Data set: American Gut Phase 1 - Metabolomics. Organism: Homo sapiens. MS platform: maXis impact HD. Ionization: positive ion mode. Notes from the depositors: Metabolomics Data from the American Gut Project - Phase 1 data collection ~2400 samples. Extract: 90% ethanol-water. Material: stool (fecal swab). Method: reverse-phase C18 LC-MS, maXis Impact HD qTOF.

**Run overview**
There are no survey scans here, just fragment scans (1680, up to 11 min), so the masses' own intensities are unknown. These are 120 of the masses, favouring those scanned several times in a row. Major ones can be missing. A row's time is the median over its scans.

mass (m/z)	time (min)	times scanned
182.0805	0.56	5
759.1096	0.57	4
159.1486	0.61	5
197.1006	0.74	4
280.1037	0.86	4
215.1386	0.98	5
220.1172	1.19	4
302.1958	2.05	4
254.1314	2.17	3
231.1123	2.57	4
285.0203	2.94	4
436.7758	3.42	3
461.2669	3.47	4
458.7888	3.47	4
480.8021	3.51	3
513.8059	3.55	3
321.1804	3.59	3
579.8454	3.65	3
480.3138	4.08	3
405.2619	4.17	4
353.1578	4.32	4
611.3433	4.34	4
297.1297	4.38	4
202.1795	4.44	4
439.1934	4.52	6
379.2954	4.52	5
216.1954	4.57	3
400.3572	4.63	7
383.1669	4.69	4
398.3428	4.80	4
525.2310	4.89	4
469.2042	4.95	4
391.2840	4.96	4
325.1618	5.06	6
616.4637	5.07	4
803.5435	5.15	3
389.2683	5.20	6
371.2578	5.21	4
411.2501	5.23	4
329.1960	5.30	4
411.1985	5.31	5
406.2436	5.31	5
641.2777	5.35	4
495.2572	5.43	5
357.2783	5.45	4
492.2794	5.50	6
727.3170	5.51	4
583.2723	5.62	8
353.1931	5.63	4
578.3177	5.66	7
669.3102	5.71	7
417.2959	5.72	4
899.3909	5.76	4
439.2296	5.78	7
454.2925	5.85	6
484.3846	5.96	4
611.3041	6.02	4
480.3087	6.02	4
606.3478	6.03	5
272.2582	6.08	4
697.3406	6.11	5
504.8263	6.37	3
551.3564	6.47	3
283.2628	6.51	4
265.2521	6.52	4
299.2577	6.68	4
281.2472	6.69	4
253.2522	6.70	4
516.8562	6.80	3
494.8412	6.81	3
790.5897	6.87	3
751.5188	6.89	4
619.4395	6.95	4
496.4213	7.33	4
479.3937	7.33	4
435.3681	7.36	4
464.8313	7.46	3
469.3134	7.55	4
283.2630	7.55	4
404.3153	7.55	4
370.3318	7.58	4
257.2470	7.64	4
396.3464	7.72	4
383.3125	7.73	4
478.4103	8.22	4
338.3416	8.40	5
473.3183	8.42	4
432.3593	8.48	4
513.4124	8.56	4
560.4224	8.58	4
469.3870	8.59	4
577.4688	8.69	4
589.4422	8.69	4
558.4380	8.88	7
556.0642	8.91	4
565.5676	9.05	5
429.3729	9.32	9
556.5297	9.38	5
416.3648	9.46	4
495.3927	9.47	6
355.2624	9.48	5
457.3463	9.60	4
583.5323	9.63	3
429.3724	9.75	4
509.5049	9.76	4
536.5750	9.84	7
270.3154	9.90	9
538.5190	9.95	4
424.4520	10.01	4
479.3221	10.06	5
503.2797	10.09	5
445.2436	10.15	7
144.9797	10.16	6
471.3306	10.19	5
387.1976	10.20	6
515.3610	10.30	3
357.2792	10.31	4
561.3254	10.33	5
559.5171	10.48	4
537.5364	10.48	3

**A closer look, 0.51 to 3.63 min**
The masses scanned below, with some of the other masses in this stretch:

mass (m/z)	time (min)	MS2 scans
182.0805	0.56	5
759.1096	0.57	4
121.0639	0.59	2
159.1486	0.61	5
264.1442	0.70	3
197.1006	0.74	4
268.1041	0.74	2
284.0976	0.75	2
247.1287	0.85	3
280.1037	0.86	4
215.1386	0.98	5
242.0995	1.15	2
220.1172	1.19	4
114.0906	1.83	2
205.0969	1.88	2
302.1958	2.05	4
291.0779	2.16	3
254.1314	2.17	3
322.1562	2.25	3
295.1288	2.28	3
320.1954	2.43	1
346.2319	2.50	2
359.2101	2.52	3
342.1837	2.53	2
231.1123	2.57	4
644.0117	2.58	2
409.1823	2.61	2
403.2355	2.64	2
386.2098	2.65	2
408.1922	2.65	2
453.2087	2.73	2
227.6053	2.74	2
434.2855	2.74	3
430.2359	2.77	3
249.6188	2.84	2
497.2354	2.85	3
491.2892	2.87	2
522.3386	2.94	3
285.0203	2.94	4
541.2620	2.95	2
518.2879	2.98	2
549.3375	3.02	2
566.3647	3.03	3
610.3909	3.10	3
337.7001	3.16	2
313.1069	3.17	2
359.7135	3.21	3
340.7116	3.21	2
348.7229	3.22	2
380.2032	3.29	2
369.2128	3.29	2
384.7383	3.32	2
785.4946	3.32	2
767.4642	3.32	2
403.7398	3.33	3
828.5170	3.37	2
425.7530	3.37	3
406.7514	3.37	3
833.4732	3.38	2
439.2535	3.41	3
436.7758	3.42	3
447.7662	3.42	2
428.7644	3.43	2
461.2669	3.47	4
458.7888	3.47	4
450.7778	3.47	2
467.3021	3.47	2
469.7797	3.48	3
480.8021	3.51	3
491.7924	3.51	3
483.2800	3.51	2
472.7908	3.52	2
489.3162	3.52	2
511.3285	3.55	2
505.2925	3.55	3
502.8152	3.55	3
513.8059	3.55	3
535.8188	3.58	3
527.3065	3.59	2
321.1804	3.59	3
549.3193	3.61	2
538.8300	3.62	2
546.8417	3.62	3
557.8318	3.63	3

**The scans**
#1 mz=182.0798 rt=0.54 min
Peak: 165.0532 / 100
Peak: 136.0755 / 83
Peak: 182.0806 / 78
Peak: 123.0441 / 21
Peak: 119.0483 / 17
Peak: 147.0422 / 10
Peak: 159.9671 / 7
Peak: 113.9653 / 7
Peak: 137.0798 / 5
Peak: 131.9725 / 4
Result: C9H11NO3, seen as [M+H]+. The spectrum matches Tyrosine, NC(Cc1ccc(O)cc1)C(=O)O (MSI level 2). (Organic acids and derivatives / Carboxylic acids and derivatives).
Peak assignments: 182.0806 precursor; 136.0755 C8H10NO+ (loss of CH2O2); 123.0441 C7H7O2+ (loss of C2H5NO); 119.0483 C8H7O+ (loss of CH5NO2)

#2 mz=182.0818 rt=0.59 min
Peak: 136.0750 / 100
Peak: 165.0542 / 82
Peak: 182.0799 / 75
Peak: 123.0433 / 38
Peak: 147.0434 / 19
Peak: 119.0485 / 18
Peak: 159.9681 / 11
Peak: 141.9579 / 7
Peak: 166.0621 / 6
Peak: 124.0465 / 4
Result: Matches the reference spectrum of Tyrosine. Formula C9H11NO3, ion [M+H]+, structure NC(Cc1ccc(O)cc1)C(=O)O. Class: Carboxylic acids and derivatives.
Peak assignments: 182.0799 precursor; 165.0542 C9H9O3+ (loss of NH3); 147.0434 C9H7O2+ (loss of H2O + NH3); 136.0750 C8H10NO+ (loss of CH2O2); 123.0433 C7H7O2+ (loss of C2H5NO); 119.0485 C8H7O+ (loss of CH5NO2)

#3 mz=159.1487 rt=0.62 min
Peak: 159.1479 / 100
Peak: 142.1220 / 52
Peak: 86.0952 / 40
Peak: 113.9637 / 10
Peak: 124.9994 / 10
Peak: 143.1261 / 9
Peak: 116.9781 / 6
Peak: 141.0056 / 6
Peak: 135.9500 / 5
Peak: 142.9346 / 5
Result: Likely formula C8H18N2O ([M+H]+, ion C8H19N2O+).
Peak assignments: 159.1479 precursor; 142.1220 C8H16NO+ (loss of NH3); 86.0952 C5H12N+ (loss of C3H7NO)
Candidates for C8H18N2O [M+H]+, with the chance of each: C3:0 Cadaverine, CCC(=O)NCCCCCN (7%); CC(=O)CNCCCCCN (in silico) (4%); putrescine-C4:0, CCCC(=O)NCCCCN (3%); none of these (86%)

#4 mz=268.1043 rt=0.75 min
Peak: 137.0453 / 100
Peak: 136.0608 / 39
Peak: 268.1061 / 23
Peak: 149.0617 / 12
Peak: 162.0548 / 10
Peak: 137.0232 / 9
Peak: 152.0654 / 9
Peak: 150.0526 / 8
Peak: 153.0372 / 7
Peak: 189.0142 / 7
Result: Likely formula C10H13N5O4 ([M+H]+, ion C10H14N5O4+).
Peak assignments: 268.1061 precursor; 152.0654 C3H10N3O4+; 137.0453 C5H5N4O+; 137.0232 C7H5O3+

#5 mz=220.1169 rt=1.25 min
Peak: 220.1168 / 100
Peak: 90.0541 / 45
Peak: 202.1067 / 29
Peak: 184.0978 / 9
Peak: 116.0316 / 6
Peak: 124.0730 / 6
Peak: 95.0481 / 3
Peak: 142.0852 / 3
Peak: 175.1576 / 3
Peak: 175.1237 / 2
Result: pantothenic acid, CC(C)(CO)C(O)C(=O)NCCC(=O)O; C9H17NO5, [M+H]+. No standard was run. Likely class: Organooxygen compounds.
Peak assignments: 202.1067 C9H16NO4+ (loss of H2O); 142.0852 C7H12NO2+ (loss of C2H6O3); 95.0481 C6H7O+; 90.0541 C3H8NO2+
Candidates for C9H17NO5 [M+H]+, with the chance of each: pantothenic acid, CC(C)(CO)C(O)C(=O)NCCC(=O)O (91%); none of these (9%)

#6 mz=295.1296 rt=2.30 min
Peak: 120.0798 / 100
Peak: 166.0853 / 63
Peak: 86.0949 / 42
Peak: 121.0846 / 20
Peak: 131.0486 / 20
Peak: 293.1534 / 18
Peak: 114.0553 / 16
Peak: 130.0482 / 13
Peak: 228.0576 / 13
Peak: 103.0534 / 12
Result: Likely formula C14H18N2O5 ([M+H]+, ion C14H19N2O5+). Likely class: Carboxylic acids and derivatives.
Peak assignments: 166.0853 C9H12NO2+; 131.0486 C9H7O+; 120.0798 C8H10N+; 114.0553 C5H8NO2+; 103.0534 C8H7+
Candidates for C14H18N2O5 [M+H]+, with the chance of each: Glutamylphenylalanine, NC(CCC(=O)NC(Cc1ccccc1)C(=O)O)C(=O)O (35%); none of these (65%)

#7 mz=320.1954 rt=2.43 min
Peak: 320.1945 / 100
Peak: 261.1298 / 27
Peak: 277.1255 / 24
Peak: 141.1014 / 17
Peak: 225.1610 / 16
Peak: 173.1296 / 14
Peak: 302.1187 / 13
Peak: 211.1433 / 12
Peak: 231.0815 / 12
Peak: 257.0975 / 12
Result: No confident formula. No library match.

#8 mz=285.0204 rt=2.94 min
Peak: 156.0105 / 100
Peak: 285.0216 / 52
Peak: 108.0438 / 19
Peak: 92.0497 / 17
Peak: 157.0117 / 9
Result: C10H9ClN4O2S, seen as [M+H]+. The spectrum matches Sulfachloropyridazine, Nc1ccc(S(=O)(=O)Nc2ccc(Cl)nn2)cc1 (MSI level 2). Could also be Sulfaclozine (Nc1ccc(S(=O)(=O)Nc2cncc(Cl)n2)cc1). Belongs to Benzenoids > Benzene and substituted derivatives.
Peak assignments: 285.0216 precursor; 156.0105 C6H6NO2S+; 108.0438 C6H6NO+; 92.0497 C6H6N+

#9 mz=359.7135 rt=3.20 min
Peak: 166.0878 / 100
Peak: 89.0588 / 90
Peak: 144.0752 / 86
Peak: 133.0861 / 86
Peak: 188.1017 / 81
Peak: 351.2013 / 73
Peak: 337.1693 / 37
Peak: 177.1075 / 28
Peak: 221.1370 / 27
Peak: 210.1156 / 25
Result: By mass alone: 133.0861 C6H13O3+, 89.0588 C4H9O2+. Commonly read as 133.0861 (polyethylene glycol unit), 89.0588 (polyethylene glycol unit), though other structures fit. No confident formula. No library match.

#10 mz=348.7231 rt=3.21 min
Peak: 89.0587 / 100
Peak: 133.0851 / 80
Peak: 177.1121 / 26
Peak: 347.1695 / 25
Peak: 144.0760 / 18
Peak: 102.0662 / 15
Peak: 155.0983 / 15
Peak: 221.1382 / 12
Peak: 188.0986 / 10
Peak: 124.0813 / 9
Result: By mass alone: 144.0760 C5H10N3O2+, 89.0587 C4H9O2+. Commonly read as 89.0587 (polyethylene glycol unit), though other structures fit. No confident formula. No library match.

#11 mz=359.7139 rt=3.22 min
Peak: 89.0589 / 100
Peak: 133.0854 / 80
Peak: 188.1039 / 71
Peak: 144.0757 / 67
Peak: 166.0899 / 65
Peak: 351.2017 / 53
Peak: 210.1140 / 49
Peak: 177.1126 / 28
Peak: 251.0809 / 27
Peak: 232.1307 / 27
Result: By mass alone: 144.0757 C5H10N3O2+, 89.0589 C4H9O2+. Commonly read as 89.0589 (polyethylene glycol unit), though other structures fit. No confident formula. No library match.

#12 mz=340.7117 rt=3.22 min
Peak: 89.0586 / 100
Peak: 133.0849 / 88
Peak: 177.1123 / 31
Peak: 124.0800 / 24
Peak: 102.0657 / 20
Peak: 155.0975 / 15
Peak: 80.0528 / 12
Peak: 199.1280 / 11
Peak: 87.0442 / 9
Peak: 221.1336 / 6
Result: By mass alone: 102.0657 C3H8N3O+, 89.0586 C4H9O2+, 87.0442 C4H7O2+. Commonly read as 89.0586 (polyethylene glycol unit), though other structures fit. No confident formula. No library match.

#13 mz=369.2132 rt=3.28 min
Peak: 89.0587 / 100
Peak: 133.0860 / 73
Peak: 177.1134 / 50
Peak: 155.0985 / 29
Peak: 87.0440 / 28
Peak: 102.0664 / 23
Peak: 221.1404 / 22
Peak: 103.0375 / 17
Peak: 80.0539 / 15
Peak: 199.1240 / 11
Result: Probably not a sample metabolite as such: magnesium adduct ion, MgC15H36NO5Cl+.

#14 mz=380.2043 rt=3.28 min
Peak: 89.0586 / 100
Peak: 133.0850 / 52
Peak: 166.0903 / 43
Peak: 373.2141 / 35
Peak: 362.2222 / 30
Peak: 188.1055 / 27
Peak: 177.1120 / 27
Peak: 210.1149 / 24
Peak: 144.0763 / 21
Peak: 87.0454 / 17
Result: Probably not a sample metabolite as such: magnesium adduct ion, MgC17H30N3O5+.

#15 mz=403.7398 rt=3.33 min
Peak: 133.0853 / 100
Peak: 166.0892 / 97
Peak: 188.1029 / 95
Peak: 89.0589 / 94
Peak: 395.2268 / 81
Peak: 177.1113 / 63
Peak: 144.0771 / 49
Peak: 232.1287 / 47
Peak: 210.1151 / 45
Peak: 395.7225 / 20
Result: By mass alone: 89.0589 C4H9O2+. Commonly read as 89.0589 (polyethylene glycol unit), though other structures fit. No confident formula. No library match.

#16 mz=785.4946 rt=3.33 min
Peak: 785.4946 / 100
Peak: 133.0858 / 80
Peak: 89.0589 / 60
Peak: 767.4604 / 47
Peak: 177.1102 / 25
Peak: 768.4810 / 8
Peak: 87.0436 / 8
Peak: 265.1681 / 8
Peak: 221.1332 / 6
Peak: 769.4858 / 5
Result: Likely HO-PEG17-OH, OCCOCCOCCOCCOCCOCCOCCOCCOCCOCCOCCOCCOCCOCCOCCOCCOCCO (C34H70O18, [M+NH4]+). What was isolated is the M+1 isotope of that ion.

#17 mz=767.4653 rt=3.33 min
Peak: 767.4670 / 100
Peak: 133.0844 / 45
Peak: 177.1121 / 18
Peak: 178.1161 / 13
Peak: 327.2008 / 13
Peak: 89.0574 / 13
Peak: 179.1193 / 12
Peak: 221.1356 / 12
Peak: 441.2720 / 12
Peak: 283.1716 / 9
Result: The ion is C34H71O18+. A better scan would help confirm this.

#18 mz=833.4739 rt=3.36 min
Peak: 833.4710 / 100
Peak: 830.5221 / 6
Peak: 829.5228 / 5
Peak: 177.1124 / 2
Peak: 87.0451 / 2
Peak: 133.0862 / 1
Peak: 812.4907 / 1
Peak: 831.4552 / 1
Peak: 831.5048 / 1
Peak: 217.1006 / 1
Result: Tentative composition C36H74NaO19+. This ion alone may not settle the call.

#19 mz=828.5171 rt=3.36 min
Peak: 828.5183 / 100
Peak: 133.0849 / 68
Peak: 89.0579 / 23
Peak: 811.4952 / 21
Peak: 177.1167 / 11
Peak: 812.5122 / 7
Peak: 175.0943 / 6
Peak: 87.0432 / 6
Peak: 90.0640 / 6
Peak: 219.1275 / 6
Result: Tentatively OCCOCCOCCOCCOCCOCCOCCOCCOCCOCCOCCOCCOCCOCCOCCOCCOCCOCCO (C36H74O19, [M+NH4]+). A better scan would help confirm this.
Peak assignments: 828.5183 precursor; 133.0849 C6H13O3+; 87.0432 C4H7O2+
Candidates for C36H74O19 [M+NH4]+, with the chance of each: OCCOCCOCCOCCOCCOCCOCCOCCOCCOCCOCCOCCOCCOCCOCCOCCOCCOCCO (68%); none of these (32%)

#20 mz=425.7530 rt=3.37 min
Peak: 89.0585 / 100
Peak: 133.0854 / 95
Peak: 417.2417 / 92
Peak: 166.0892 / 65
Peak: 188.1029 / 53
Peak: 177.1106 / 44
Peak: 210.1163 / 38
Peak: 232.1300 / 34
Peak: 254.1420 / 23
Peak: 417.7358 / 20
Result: No confident formula. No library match.

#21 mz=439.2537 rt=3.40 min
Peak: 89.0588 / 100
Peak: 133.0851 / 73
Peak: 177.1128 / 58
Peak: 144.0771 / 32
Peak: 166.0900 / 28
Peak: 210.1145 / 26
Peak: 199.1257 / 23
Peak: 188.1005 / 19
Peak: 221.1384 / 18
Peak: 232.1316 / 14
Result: Tentative composition C20H39O10+. This ion alone may not settle the call.
Peak assignments: 221.1384 C10H21O5+; 177.1128 C8H17O4+; 133.0851 C6H13O3+; 89.0588 C4H9O2+

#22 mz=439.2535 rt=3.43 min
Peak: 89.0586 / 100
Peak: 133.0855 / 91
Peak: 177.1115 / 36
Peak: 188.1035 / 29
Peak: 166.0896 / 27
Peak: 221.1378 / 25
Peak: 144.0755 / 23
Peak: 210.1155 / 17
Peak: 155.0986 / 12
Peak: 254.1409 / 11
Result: Tentative composition C20H39O10+. This ion alone may not settle the call.
Peak assignments: 221.1378 C10H21O5+; 177.1115 C8H17O4+; 133.0855 C6H13O3+; 89.0586 C4H9O2+

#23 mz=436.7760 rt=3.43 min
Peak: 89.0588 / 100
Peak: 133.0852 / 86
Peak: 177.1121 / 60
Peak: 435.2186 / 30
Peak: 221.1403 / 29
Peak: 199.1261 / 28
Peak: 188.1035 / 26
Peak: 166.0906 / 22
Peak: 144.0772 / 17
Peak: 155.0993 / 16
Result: By mass alone: 89.0588 C4H9O2+. Commonly read as 89.0588 (polyethylene glycol unit), though other structures fit. No confident formula. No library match.

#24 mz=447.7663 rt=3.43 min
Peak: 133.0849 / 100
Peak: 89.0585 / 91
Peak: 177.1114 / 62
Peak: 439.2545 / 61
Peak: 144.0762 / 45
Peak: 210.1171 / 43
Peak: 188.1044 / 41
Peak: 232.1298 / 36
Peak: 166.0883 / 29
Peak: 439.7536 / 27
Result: By mass alone: 144.0762 C5H10N3O2+, 89.0585 C4H9O2+. Commonly read as 89.0585 (polyethylene glycol unit), though other structures fit. No confident formula. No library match.

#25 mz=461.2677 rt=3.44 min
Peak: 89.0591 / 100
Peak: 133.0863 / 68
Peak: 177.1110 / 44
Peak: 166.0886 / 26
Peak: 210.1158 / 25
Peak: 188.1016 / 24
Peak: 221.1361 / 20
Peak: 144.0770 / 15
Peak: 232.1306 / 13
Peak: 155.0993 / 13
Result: By mass alone: 133.0863 C6H13O3+, 89.0591 C4H9O2+. Commonly read as 133.0863 (polyethylene glycol unit), 89.0591 (polyethylene glycol unit), though other structures fit. No confident formula. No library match.

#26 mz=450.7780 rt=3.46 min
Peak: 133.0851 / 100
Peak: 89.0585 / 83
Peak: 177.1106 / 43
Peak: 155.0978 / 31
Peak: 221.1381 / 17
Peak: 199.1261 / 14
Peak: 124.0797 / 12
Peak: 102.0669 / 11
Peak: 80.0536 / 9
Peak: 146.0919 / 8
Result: By mass alone: 146.0919 C5H12N3O2+, 89.0585 C4H9O2+. Commonly read as 89.0585 (polyethylene glycol unit), though other structures fit. No confident formula. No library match.

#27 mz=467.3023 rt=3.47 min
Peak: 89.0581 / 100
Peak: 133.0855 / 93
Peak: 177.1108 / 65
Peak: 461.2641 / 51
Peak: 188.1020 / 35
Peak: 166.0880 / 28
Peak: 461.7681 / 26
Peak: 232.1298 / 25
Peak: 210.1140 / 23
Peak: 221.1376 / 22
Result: Tentative composition C26H43O7+. A better scan would help confirm this. Some main peaks are unassigned, so the spectrum may be mixed.

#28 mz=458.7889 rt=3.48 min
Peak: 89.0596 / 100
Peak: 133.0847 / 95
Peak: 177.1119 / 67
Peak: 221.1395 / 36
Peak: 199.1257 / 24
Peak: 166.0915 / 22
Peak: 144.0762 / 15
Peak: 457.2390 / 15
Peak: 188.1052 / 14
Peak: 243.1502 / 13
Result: By mass alone: 144.0762 C5H10N3O2+, 89.0596 C4H9O2+. Commonly read as 89.0596 (polyethylene glycol unit), though other structures fit. No confident formula. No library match.

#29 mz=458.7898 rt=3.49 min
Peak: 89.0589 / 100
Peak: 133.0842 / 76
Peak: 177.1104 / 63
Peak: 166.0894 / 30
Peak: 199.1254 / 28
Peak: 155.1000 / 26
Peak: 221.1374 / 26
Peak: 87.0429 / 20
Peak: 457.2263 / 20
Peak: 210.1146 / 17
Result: By mass alone: 89.0589 C4H9O2+, 87.0429 C4H7O2+. Commonly read as 89.0589 (polyethylene glycol unit), though other structures fit. No confident formula. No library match.

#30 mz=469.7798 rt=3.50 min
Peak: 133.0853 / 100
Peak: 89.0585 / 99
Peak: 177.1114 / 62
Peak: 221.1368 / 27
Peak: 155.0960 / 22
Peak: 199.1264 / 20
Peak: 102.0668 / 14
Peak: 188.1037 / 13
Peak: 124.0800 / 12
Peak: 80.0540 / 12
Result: By mass alone: 89.0585 C4H9O2+. Commonly read as 89.0585 (polyethylene glycol unit), though other structures fit. No confident formula. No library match.

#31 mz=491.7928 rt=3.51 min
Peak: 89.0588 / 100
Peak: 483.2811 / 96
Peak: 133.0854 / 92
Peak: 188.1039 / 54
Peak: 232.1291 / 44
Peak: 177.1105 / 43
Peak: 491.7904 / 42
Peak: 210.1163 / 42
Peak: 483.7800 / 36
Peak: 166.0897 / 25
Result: By mass alone: 89.0588 C4H9O2+. Commonly read as 89.0588 (polyethylene glycol unit), though other structures fit. No confident formula. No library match.

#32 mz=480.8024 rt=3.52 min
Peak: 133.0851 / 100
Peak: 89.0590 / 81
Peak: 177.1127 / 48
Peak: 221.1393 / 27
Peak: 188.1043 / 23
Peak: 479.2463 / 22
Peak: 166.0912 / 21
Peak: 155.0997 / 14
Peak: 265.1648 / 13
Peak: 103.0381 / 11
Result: By mass alone: 103.0381 C4H7O3+, 89.0590 C4H9O2+. Commonly read as 89.0590 (polyethylene glycol unit), though other structures fit. No confident formula. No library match.

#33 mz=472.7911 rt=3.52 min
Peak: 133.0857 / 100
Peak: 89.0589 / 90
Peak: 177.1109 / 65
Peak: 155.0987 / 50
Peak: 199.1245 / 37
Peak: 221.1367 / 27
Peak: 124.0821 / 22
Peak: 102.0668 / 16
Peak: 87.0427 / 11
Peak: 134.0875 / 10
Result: By mass alone: 89.0589 C4H9O2+. Commonly read as 89.0589 (polyethylene glycol unit), though other structures fit. No confident formula. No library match.

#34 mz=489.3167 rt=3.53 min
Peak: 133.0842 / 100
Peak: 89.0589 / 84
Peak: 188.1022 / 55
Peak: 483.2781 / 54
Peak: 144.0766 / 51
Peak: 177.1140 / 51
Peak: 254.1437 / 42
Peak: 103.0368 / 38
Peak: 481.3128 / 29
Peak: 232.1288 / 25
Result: By mass alone: 89.0589 C4H9O2+. Commonly read as 89.0589 (polyethylene glycol unit), though other structures fit. No confident formula. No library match.

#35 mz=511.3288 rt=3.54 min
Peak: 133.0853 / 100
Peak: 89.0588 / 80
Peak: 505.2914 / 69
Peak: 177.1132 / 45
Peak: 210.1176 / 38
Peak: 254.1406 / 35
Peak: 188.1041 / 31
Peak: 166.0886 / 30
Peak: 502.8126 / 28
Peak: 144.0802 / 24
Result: Tentative composition C28H47O8+. A better scan would help confirm this.

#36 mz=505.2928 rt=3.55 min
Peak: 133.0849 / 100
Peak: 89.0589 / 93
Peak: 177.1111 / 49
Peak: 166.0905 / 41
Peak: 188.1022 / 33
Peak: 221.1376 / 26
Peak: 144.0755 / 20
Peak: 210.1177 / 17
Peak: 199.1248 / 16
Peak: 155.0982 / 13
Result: By mass alone: 144.0755 C5H10N3O2+, 89.0589 C4H9O2+. Commonly read as 89.0589 (polyethylene glycol unit), though other structures fit. No confident formula. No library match.

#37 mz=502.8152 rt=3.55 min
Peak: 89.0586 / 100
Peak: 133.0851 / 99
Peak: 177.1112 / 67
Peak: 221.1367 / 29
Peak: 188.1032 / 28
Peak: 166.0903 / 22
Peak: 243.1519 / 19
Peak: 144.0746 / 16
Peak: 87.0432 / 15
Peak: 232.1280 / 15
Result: By mass alone: 89.0586 C4H9O2+, 87.0432 C4H7O2+. Commonly read as 89.0586 (polyethylene glycol unit), though other structures fit. No confident formula. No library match.

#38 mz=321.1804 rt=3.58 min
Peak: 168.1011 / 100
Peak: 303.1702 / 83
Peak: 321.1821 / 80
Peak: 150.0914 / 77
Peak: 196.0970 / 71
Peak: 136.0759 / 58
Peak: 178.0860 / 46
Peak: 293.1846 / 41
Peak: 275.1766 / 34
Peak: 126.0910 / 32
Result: Likely formula C17H24N2O4 ([M+H]+, ion C17H25N2O4+).
Peak assignments: 321.1821 precursor; 303.1702 C17H23N2O3+ (loss of H2O); 293.1846 C16H25N2O3+ (loss of CO); 196.0970 C10H14NO3+; 178.0860 C10H12NO2+; 168.1011 C9H14NO2+; 150.0914 C9H12NO+; 136.0759 C8H10NO+; 126.0910 C7H12NO+

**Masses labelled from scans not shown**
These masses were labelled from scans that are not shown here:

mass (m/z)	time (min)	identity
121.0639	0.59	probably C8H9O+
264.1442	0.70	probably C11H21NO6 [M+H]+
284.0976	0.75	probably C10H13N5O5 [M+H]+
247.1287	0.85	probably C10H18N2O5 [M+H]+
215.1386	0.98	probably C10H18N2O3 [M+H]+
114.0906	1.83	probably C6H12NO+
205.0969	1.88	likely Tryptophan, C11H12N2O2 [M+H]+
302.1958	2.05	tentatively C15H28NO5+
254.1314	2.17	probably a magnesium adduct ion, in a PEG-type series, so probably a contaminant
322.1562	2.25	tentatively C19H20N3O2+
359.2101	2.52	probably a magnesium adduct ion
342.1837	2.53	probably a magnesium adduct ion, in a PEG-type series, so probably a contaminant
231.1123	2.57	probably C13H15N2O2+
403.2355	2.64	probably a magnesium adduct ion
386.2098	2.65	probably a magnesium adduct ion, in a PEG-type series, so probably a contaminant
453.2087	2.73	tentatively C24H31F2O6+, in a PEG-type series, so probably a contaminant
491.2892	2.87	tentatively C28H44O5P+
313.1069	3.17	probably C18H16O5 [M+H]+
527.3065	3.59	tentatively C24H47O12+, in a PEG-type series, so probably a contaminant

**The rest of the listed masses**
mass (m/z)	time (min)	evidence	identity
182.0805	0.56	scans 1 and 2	putatively Tyrosine, C9H11NO3 [M+H]+
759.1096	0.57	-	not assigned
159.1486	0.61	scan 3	probably C8H18N2O [M+H]+
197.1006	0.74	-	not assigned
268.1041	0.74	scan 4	probably C10H13N5O4 [M+H]+
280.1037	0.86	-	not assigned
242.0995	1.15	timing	probably [M+Na]+ of the molecule that gives 220.1172 (pantothenic acid)
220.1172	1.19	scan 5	pantothenic acid, C9H17NO5 [M+H]+
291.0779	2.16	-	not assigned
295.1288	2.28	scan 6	probably C14H18N2O5 [M+H]+
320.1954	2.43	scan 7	not assigned
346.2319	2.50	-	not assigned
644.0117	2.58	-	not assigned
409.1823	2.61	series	probably a PEG-type polymer or detergent, in a series with steps of C2H4O
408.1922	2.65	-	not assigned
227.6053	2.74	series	probably a PEG-type polymer or detergent, in a series with steps of C2H4O
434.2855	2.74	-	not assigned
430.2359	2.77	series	probably a PEG-type polymer or detergent, in a series with steps of C2H4O
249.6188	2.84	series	probably a PEG-type polymer or detergent, in a series with steps of C2H4O
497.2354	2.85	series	probably a PEG-type polymer or detergent, in a series with steps of C2H4O
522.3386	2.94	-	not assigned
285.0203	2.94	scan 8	putatively Sulfachloropyridazine or an isomer, C10H9ClN4O2S [M+H]+, often an added standard
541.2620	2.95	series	probably a PEG-type polymer or detergent, in a series with steps of C2H4O
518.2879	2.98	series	probably a PEG-type polymer or detergent, in a series with steps of C2H4O
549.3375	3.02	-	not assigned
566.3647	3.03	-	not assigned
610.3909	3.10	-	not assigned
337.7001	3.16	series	probably a PEG-type polymer or detergent, in a series with steps of C2H4O
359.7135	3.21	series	probably a PEG-type polymer or detergent, in a series with steps of C2H4O
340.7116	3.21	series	probably a PEG-type polymer or detergent, in a series with steps of C2H4O
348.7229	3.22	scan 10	not assigned
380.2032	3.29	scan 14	probably a magnesium adduct ion
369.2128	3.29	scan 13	probably a magnesium adduct ion
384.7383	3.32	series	probably a PEG-type polymer or detergent, in a series with steps of C2H4O
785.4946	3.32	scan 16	perhaps an isotope peak of C34H74NO18+
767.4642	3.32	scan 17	probably C34H71O18+
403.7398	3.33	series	probably a PEG-type polymer or detergent, in a series with steps of C2H4O
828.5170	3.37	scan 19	tentatively OCCOCCOCCOCCOCCOCCOCCOCCOCCOCCOCCOCCOCCOCCOCCOCCOCCOCCO, C36H74O19 [M+NH4]+, usually a lab contaminant
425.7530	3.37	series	probably a PEG-type polymer or detergent, in a series with steps of C2H4O
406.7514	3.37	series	probably a PEG-type polymer or detergent, in a series with steps of C2H4O
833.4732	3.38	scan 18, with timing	probably [M+Na]+ of the molecule that gives 828.5170 (C36H74O19), usually a lab contaminant
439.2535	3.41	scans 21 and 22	tentatively C20H39O10+, in a PEG-type series, so probably a contaminant
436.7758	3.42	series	probably a PEG-type polymer or detergent, in a series with steps of C2H4O
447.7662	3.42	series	probably a PEG-type polymer or detergent, in a series with steps of C2H4O
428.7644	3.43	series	probably a PEG-type polymer or detergent, in a series with steps of C2H4O
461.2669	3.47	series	probably a PEG-type polymer or detergent, in a series with steps of C2H4O
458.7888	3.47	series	probably a PEG-type polymer or detergent, in a series with steps of C2H4O
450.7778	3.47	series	probably a PEG-type polymer or detergent, in a series with steps of C2H4O
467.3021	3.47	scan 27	tentatively C26H43O7+ (the spectrum may be mixed), in a PEG-type series, so probably a contaminant
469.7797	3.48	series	probably a PEG-type polymer or detergent, in a series with steps of C2H4O
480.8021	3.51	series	probably a PEG-type polymer or detergent, in a series with steps of C2H4O
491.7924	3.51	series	probably a PEG-type polymer or detergent, in a series with steps of C2H4O
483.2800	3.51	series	probably a PEG-type polymer or detergent, in a series with steps of C2H4O
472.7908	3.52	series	probably a PEG-type polymer or detergent, in a series with steps of C2H4O
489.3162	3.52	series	probably a PEG-type polymer or detergent, in a series with steps of C2H4O
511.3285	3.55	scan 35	tentatively C28H47O8+, in a PEG-type series, so probably a contaminant
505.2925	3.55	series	probably a PEG-type polymer or detergent, in a series with steps of C2H4O
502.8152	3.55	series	probably a PEG-type polymer or detergent, in a series with steps of C2H4O
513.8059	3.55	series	probably a PEG-type polymer or detergent, in a series with steps of C2H4O
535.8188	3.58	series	probably a PEG-type polymer or detergent, in a series with steps of C2H4O
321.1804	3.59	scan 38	probably C17H24N2O4 [M+H]+
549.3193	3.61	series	probably a PEG-type polymer or detergent, in a series with steps of C2H4O
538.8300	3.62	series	probably a PEG-type polymer or detergent, in a series with steps of C2H4O
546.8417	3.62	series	probably a PEG-type polymer or detergent, in a series with steps of C2H4O
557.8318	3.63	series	probably a PEG-type polymer or detergent, in a series with steps of C2H4O

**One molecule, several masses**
- At 1.19 min, 2 masses probably come from one molecule, pantothenic acid (C9H17NO5): 220.1172 [M+H]+ and 242.0995 [M+Na]+.
- At 3.37 min, 2 masses probably come from one molecule, tentatively OCCOCCOCCOCCOCCOCCOCCOCCOCCOCCOCCOCCOCCOCCOCCOCCOCCOCCO (C36H74O19), usually a lab contaminant: 828.5170 [M+NH4]+ and 833.4732 [M+Na]+.